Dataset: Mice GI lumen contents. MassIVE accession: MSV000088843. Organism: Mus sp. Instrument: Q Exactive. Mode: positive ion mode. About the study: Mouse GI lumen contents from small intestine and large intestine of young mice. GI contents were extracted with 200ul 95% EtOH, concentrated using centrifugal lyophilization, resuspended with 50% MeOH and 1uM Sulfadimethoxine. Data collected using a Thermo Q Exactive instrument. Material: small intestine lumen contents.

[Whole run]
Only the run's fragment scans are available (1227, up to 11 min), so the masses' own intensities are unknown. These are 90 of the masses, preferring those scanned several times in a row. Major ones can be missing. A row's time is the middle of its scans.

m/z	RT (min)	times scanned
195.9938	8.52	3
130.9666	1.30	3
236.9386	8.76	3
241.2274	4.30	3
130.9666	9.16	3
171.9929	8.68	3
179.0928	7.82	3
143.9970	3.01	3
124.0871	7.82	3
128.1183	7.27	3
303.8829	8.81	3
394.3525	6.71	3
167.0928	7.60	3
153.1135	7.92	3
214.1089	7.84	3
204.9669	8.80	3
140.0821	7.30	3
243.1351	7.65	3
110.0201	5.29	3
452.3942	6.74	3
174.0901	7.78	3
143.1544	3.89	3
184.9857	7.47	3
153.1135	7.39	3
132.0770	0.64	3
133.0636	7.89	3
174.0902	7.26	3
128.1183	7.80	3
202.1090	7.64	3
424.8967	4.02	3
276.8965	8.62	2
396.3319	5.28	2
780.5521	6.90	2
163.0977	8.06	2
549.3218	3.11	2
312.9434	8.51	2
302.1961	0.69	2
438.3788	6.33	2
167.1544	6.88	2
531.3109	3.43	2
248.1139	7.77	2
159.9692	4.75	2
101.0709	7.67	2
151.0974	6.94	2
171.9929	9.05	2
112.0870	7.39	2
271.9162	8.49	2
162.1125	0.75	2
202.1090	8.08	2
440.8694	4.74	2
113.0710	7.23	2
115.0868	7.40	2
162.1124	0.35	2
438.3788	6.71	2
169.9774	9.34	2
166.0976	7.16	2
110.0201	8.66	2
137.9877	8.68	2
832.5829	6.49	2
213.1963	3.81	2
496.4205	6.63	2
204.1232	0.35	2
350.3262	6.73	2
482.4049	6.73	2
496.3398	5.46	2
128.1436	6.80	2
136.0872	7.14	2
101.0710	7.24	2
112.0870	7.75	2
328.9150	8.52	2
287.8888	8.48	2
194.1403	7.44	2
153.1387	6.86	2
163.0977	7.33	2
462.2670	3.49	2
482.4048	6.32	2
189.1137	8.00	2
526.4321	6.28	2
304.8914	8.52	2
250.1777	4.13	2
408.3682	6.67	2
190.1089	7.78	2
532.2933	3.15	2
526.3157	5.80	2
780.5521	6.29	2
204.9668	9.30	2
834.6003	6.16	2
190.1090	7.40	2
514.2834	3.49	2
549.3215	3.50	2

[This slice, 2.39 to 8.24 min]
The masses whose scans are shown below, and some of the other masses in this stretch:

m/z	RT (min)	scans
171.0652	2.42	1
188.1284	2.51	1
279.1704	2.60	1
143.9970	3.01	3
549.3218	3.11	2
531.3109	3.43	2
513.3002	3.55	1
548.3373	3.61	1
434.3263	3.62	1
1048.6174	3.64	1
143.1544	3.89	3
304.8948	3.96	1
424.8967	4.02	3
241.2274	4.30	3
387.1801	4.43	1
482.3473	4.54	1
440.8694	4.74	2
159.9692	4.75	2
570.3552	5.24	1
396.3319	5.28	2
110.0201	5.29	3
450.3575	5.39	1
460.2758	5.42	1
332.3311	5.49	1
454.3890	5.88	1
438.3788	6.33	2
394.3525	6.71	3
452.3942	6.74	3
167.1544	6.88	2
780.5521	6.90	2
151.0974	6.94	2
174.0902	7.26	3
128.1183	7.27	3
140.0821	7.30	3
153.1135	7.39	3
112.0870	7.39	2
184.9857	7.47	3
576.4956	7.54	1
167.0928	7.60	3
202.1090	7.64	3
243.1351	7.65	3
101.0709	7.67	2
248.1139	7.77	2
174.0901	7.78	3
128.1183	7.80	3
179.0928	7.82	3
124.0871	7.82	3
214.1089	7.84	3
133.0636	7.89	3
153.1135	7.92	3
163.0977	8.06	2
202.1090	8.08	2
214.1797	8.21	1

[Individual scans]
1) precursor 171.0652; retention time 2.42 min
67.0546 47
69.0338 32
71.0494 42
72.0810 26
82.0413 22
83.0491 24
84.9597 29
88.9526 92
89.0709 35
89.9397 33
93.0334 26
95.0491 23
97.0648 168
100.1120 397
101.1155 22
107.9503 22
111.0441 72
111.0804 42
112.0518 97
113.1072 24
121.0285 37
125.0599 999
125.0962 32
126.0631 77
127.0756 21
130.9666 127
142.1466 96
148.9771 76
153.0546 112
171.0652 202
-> Likely formula C8H10O4 ([M+H]+, ion C8H11O4+).
Chance of each structure for C8H10O4 [M+H]+:
Penicillic acid, C=C(C)C(=O)C(=CC(=O)O)OC 14%
5-hydroxy-4-methoxy-5-prop-1-en-2-ylfuran-2-one, C=C(C)C1(O)OC(=O)C=C1OC 6%
none of these 80%
Peak formulas, by exact mass:
m/z 171.0652 precursor
m/z 153.0546 C8H9O3+ (loss of H2O)
m/z 125.0599 C7H9O2+ (loss of CH2O2)
m/z 111.0441 C6H7O2+ (loss of C2H4O2)
m/z 97.0648 C6H9O+ (loss of C2H2O3)
m/z 71.0494 C4H7O+
m/z 67.0546 C5H7+

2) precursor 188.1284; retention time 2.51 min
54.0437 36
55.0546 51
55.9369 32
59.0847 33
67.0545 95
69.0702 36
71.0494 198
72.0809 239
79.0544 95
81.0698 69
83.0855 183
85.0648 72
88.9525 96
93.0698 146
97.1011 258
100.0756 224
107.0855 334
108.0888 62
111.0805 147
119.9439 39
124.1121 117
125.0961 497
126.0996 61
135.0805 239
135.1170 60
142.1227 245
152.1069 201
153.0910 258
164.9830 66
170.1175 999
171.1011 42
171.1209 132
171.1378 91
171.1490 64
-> Likely formula C9H17NO3 ([M+H]+, ion C9H18NO3+).
Chance of each structure for C9H17NO3 [M+H]+:
9-amino-9-oxononanoic acid, NC(=O)CCCCCCCC(=O)O 52%
8-amino-7-oxononanoic acid, CC(N)C(=O)CCCCCC(=O)O 7%
8-amino-2-methyl-8-oxooctanoic acid, CC(CCCCCC(N)=O)C(=O)O 5%
none of these 36%
Peak formulas, by exact mass:
m/z 171.1011 C9H15O3+ (loss of NH3)
m/z 170.1175 C9H16NO2+ (loss of H2O)
m/z 153.0910 C9H13O2+ (loss of H2O + NH3)
m/z 152.1069 C9H14NO+ (loss of 2 H2O)
m/z 142.1227 C8H16NO+ (loss of CH2O2)
m/z 135.0805 C9H11O+ (loss of 2 H2O + NH3)
m/z 125.0961 C8H13O+ (loss of CH5NO2)
m/z 124.1121 C8H14N+ (loss of CH2O2 + H2O)
m/z 111.0805 C7H11O+ (loss of C2H7NO2)
m/z 107.0855 C8H11+
m/z 100.0756 C5H10NO+ (loss of C4H8O2)
m/z 97.1011 C7H13+ (loss of C2H5NO3)
m/z 93.0698 C7H9+
m/z 85.0648 C5H9O+
m/z 83.0855 C6H11+
m/z 81.0698 C6H9+
m/z 79.0544 C6H7+
m/z 72.0809 C4H10N+
m/z 71.0494 C4H7O+
m/z 67.0545 C5H7+
m/z 55.0546 C4H7+

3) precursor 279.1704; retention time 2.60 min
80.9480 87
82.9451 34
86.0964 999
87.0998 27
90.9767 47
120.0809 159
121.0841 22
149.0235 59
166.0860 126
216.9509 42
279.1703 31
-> Likely formula C15H22N2O3 ([M+H]+, ion C15H23N2O3+).
Chance of each structure for C15H22N2O3 [M+H]+:
H-Leu-Phe-OH, CC(C)CC(N)C(=O)NC(Cc1ccccc1)C(=O)O 21%
H-Ile-Phe, CCC(C)C(N)C(=O)NC(Cc1ccccc1)C(=O)O 12%
none of these 67%
Peak formulas, by exact mass:
m/z 279.1703 precursor
m/z 166.0860 C9H12NO2+
m/z 149.0235 C8H5O3+
m/z 120.0809 C8H10N+
m/z 86.0964 C5H12N+

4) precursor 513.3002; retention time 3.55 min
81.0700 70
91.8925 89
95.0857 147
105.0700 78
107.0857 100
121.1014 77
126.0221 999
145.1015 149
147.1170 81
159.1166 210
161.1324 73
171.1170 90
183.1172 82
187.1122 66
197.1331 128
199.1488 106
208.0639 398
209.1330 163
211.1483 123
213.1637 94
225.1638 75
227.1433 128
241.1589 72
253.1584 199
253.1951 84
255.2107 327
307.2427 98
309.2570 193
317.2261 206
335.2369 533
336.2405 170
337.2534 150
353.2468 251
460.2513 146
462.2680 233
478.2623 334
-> Ion formula C26H45N2O6S+; adduct and structure open. Another ion of the same compound would help confirm this.
Peak formulas, by exact mass:
m/z 478.2623 C26H40NO5S+ (loss of H2O + NH3)
m/z 460.2513 C26H38NO4S+ (loss of 2 H2O + NH3)
m/z 337.2534 C24H33O+
m/z 309.2570 C23H33+
m/z 307.2427 C23H31+
m/z 255.2107 C19H27+
m/z 253.1951 C19H25+
m/z 241.1589 C17H21O+
m/z 227.1433 C16H19O+
m/z 225.1638 C17H21+
m/z 213.1637 C16H21+
m/z 211.1483 C16H19+
m/z 209.1330 C16H17+
m/z 208.0639 C7H14NO4S+
m/z 199.1488 C15H19+
m/z 197.1331 C15H17+
m/z 187.1122 C13H15O+
m/z 183.1172 C14H15+
m/z 171.1170 C13H15+
m/z 161.1324 C12H17+
m/z 159.1166 C12H15+
m/z 147.1170 C11H15+
m/z 145.1015 C11H13+
m/z 126.0221 C2H8NO3S+
m/z 121.1014 C9H13+
m/z 107.0857 C8H11+
m/z 105.0700 C8H9+
m/z 95.0857 C7H11+
m/z 81.0700 C6H9+

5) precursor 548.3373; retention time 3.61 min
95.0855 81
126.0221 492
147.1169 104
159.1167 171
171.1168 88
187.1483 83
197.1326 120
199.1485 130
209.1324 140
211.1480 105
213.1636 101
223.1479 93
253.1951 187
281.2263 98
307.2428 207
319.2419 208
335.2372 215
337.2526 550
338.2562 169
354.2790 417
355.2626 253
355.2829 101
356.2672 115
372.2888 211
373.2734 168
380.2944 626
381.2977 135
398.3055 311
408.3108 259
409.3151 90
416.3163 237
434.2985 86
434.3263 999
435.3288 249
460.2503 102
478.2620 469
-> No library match. Formula: undetermined. Fragments with one fitting formula: 171.1168 C13H15+, 159.1167 C12H15+, 147.1169 C11H15+, 95.0855 C7H11+.

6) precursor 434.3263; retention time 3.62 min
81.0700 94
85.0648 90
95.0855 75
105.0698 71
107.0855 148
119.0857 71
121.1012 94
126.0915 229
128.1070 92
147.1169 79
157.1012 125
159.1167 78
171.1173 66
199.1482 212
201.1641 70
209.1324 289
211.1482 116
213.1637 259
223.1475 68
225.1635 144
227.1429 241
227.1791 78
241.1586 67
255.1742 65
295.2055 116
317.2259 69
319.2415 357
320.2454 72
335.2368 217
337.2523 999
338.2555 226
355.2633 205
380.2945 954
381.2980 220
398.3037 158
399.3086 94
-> Ion formula C26H44NO4+; adduct and structure open.
Peak formulas, by exact mass:
m/z 380.2945 C26H38NO+ (loss of 3 H2O)
m/z 355.2633 C24H35O2+
m/z 337.2523 C24H33O+
m/z 335.2368 C24H31O+
m/z 319.2415 C24H31+
m/z 317.2259 C24H29+
m/z 227.1791 C17H23+
m/z 227.1429 C16H19O+
m/z 225.1635 C17H21+
m/z 223.1475 C17H19+
m/z 213.1637 C16H21+
m/z 211.1482 C16H19+
m/z 209.1324 C16H17+
m/z 201.1641 C15H21+
m/z 199.1482 C15H19+
m/z 171.1173 C13H15+
m/z 159.1167 C12H15+
m/z 157.1012 C12H13+
m/z 147.1169 C11H15+
m/z 128.1070 C7H14NO+
m/z 126.0915 C7H12NO+
m/z 121.1012 C9H13+
m/z 119.0857 C9H11+
m/z 107.0855 C8H11+
m/z 105.0698 C8H9+
m/z 95.0855 C7H11+
m/z 85.0648 C5H9O+
m/z 81.0700 C6H9+

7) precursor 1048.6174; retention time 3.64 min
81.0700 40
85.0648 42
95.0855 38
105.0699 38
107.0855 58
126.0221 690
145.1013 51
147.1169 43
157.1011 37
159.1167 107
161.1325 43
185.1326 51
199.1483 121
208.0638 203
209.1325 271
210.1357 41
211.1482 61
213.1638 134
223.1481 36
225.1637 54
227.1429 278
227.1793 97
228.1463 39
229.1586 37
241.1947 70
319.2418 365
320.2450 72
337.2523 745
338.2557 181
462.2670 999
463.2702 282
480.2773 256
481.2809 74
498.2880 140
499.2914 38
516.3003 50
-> Ion formula C52H94N3O14S2+; adduct and structure open. Another ion of the same compound would help confirm this.
Peak formulas, by exact mass:
m/z 241.1947 C18H25+
m/z 227.1793 C17H23+
m/z 227.1429 C16H19O+
m/z 225.1637 C17H21+
m/z 213.1638 C16H21+
m/z 211.1482 C16H19+
m/z 208.0638 C7H14NO4S+
m/z 199.1483 C15H19+
m/z 185.1326 C14H17+
m/z 161.1325 C12H17+
m/z 159.1167 C12H15+
m/z 147.1169 C11H15+
m/z 145.1013 C11H13+
m/z 126.0221 C2H8NO3S+
m/z 107.0855 C8H11+
m/z 85.0648 C5H9O+

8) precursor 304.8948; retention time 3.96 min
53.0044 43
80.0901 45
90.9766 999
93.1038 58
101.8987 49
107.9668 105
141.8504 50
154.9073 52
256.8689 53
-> Likely inorganic or metal-containing ion.

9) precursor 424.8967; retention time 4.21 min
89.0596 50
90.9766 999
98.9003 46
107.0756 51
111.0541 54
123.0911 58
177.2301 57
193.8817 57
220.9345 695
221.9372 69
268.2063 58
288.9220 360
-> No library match. Formula: undetermined. Fragments with one fitting formula: 123.0911 C7H11N2+, 89.0596 C4H9O2+.

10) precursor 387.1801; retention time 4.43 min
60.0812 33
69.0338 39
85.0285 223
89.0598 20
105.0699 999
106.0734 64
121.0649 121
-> Ion formula probably C22H27O6+.
Peak formulas, by exact mass:
m/z 121.0649 C8H9O+
m/z 105.0699 C8H9+
m/z 85.0285 C4H5O2+

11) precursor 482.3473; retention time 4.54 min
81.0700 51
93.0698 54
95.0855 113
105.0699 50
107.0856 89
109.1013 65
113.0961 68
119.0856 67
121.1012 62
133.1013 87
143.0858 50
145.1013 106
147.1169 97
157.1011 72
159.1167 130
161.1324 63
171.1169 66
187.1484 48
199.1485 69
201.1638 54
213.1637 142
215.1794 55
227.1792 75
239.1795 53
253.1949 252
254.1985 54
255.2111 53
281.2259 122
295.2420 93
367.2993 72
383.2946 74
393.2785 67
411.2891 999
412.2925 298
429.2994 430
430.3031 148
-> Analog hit: trihydroxycholestanoic acid | CC(CCCC(C)C1CCC2C3C(O)CC4CC(O)CCC4(C)C3CC(O)C12C)C(=O)O | [M+NH4]+ | delta +13.9793 | +O -H2. (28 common, 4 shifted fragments) That gives C27H44O6 ([M+NH4]+). Likely change: CH2 oxidized to a carbonyl. The link is tentative.
Peak formulas, by exact mass:
m/z 429.2994 C27H41O4+ (loss of 2 H2O + NH3)
m/z 411.2891 C27H39O3+
m/z 393.2785 C27H37O2+
m/z 255.2111 C19H27+
m/z 253.1949 C19H25+
m/z 227.1792 C17H23+
m/z 215.1794 C16H23+
m/z 213.1637 C16H21+
m/z 201.1638 C15H21+
m/z 199.1485 C15H19+
m/z 187.1484 C14H19+
m/z 171.1169 C13H15+
m/z 161.1324 C12H17+
m/z 159.1167 C12H15+
m/z 157.1011 C12H13+
m/z 147.1169 C11H15+
m/z 145.1013 C11H13+
m/z 133.1013 C10H13+
m/z 121.1012 C9H13+
m/z 119.0856 C9H11+
m/z 109.1013 C8H13+
m/z 107.0856 C8H11+
m/z 105.0699 C8H9+
m/z 95.0855 C7H11+
m/z 93.0698 C7H9+
m/z 81.0700 C6H9+

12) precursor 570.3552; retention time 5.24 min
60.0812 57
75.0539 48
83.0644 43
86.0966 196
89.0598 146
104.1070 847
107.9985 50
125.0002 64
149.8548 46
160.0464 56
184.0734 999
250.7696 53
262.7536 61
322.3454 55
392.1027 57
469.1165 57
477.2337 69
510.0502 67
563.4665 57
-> [M+H]+ of LPC 22:5, C30H52NO7P (rule-based lipid annotation).
Peak formulas, by exact mass:
m/z 184.0734 C5H15NO4P+
m/z 125.0002 C2H6O4P+
m/z 104.1070 C5H14NO+
m/z 86.0966 C5H12N+
m/z 60.0812 C3H10N+

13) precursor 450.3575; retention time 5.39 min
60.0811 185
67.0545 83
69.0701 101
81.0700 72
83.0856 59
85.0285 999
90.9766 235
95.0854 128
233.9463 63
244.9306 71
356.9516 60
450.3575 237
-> Ion formula C27H48NO4+; adduct and structure open.
Peak formulas, by exact mass:
m/z 450.3575 precursor
m/z 95.0854 C7H11+
m/z 85.0285 C4H5O2+
m/z 83.0856 C6H11+
m/z 81.0700 C6H9+
m/z 69.0701 C5H9+
m/z 67.0545 C5H7+
m/z 60.0811 C3H10N+

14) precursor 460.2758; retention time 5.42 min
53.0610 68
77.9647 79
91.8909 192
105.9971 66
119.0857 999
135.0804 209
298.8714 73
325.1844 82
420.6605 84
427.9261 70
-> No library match. Formula: undetermined. Fragments with one fitting formula: 135.0804 C9H11O+, 119.0857 C9H11+.

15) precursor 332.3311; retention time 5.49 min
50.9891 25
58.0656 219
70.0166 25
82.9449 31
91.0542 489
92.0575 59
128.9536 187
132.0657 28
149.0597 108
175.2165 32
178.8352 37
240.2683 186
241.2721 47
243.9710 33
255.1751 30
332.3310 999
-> Benzyl-dimethyl-tetradecylammonium, CCCCCCCCCCCCCC[N+](C)(C)Cc1ccccc1 or a close isomer (C23H42N, [M]+). A better scan would help confirm this.
Peak formulas, by exact mass:
m/z 332.3310 precursor
m/z 240.2683 C16H34N+ (loss of C7H8)
m/z 91.0542 C7H7+
m/z 58.0656 C3H8N+

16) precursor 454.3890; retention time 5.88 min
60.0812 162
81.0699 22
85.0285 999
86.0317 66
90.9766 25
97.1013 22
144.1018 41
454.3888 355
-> Ion formula C27H52NO4+; adduct and structure open.
Peak formulas, by exact mass:
m/z 454.3888 precursor
m/z 144.1018 C7H14NO2+
m/z 85.0285 C4H5O2+
m/z 60.0812 C3H10N+

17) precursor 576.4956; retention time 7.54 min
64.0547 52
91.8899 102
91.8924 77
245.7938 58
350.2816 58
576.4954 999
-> Ion formula C34H67NNaO4+; adduct and structure open. Another ion of the same compound would help confirm this.

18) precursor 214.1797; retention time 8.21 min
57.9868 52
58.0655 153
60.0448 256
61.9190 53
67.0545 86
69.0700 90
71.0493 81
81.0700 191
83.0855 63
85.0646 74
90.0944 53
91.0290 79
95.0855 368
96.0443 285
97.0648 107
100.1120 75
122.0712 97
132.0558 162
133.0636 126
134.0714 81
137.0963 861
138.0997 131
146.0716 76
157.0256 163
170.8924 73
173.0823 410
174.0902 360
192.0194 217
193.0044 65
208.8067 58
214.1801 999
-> Ion formula probably C12H24NO2+.
Peak formulas, by exact mass:
m/z 214.1801 precursor
m/z 137.0963 C9H13O+
m/z 100.1120 C6H14N+
m/z 97.0648 C6H9O+
m/z 96.0443 C5H6NO+
m/z 95.0855 C7H11+
m/z 85.0646 C5H9O+
m/z 83.0855 C6H11+
m/z 81.0700 C6H9+
m/z 71.0493 C4H7O+
m/z 69.0700 C5H9+
m/z 67.0545 C5H7+
m/z 60.0448 C2H6NO+
m/z 58.0655 C3H8N+

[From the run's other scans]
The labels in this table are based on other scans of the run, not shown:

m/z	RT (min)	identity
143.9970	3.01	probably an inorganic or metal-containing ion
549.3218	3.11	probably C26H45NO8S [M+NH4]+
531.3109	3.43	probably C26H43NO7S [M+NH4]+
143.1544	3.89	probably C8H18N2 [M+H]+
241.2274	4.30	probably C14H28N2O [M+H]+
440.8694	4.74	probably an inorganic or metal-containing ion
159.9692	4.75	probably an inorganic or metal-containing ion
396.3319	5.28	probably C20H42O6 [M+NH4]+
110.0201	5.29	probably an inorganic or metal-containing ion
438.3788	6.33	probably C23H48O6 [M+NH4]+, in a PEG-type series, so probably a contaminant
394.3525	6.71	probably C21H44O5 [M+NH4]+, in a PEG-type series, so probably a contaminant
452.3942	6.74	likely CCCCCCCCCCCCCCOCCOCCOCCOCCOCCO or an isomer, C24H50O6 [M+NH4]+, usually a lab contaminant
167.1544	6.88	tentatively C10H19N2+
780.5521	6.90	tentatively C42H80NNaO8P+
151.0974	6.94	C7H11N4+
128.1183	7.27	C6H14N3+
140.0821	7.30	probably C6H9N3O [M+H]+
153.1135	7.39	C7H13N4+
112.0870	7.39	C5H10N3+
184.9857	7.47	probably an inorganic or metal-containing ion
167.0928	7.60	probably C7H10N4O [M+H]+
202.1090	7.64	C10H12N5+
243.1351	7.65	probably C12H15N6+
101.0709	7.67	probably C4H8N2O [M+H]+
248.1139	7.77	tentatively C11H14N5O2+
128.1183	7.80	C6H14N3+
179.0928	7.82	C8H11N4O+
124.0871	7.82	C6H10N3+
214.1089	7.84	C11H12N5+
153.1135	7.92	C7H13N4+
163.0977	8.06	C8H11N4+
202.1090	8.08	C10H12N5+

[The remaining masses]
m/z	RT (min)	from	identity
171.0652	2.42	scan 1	probably C8H10O4 [M+H]+
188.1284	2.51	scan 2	probably C9H17NO3 [M+H]+
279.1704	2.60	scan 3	probably C15H22N2O3 [M+H]+
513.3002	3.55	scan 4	probably C26H45N2O6S+
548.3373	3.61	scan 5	not assigned
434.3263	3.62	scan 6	C26H44NO4+
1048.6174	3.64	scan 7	probably C52H94N3O14S2+
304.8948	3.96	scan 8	probably an inorganic or metal-containing ion
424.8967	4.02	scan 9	not assigned
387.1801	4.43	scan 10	tentatively C22H27O6+
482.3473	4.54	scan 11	probably C27H44O6 [M+NH4]+
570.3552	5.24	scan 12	LPC 22:5, C30H52NO7P [M+H]+
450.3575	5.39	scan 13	C27H48NO4+
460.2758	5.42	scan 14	not assigned
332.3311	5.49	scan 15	likely Benzyl-dimethyl-tetradecylammonium or an isomer, C23H42N [M]+, usually a lab contaminant
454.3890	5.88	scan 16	C27H52NO4+
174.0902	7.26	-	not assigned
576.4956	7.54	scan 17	probably C34H67NNaO4+
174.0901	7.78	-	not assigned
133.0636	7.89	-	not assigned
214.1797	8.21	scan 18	tentatively C12H24NO2+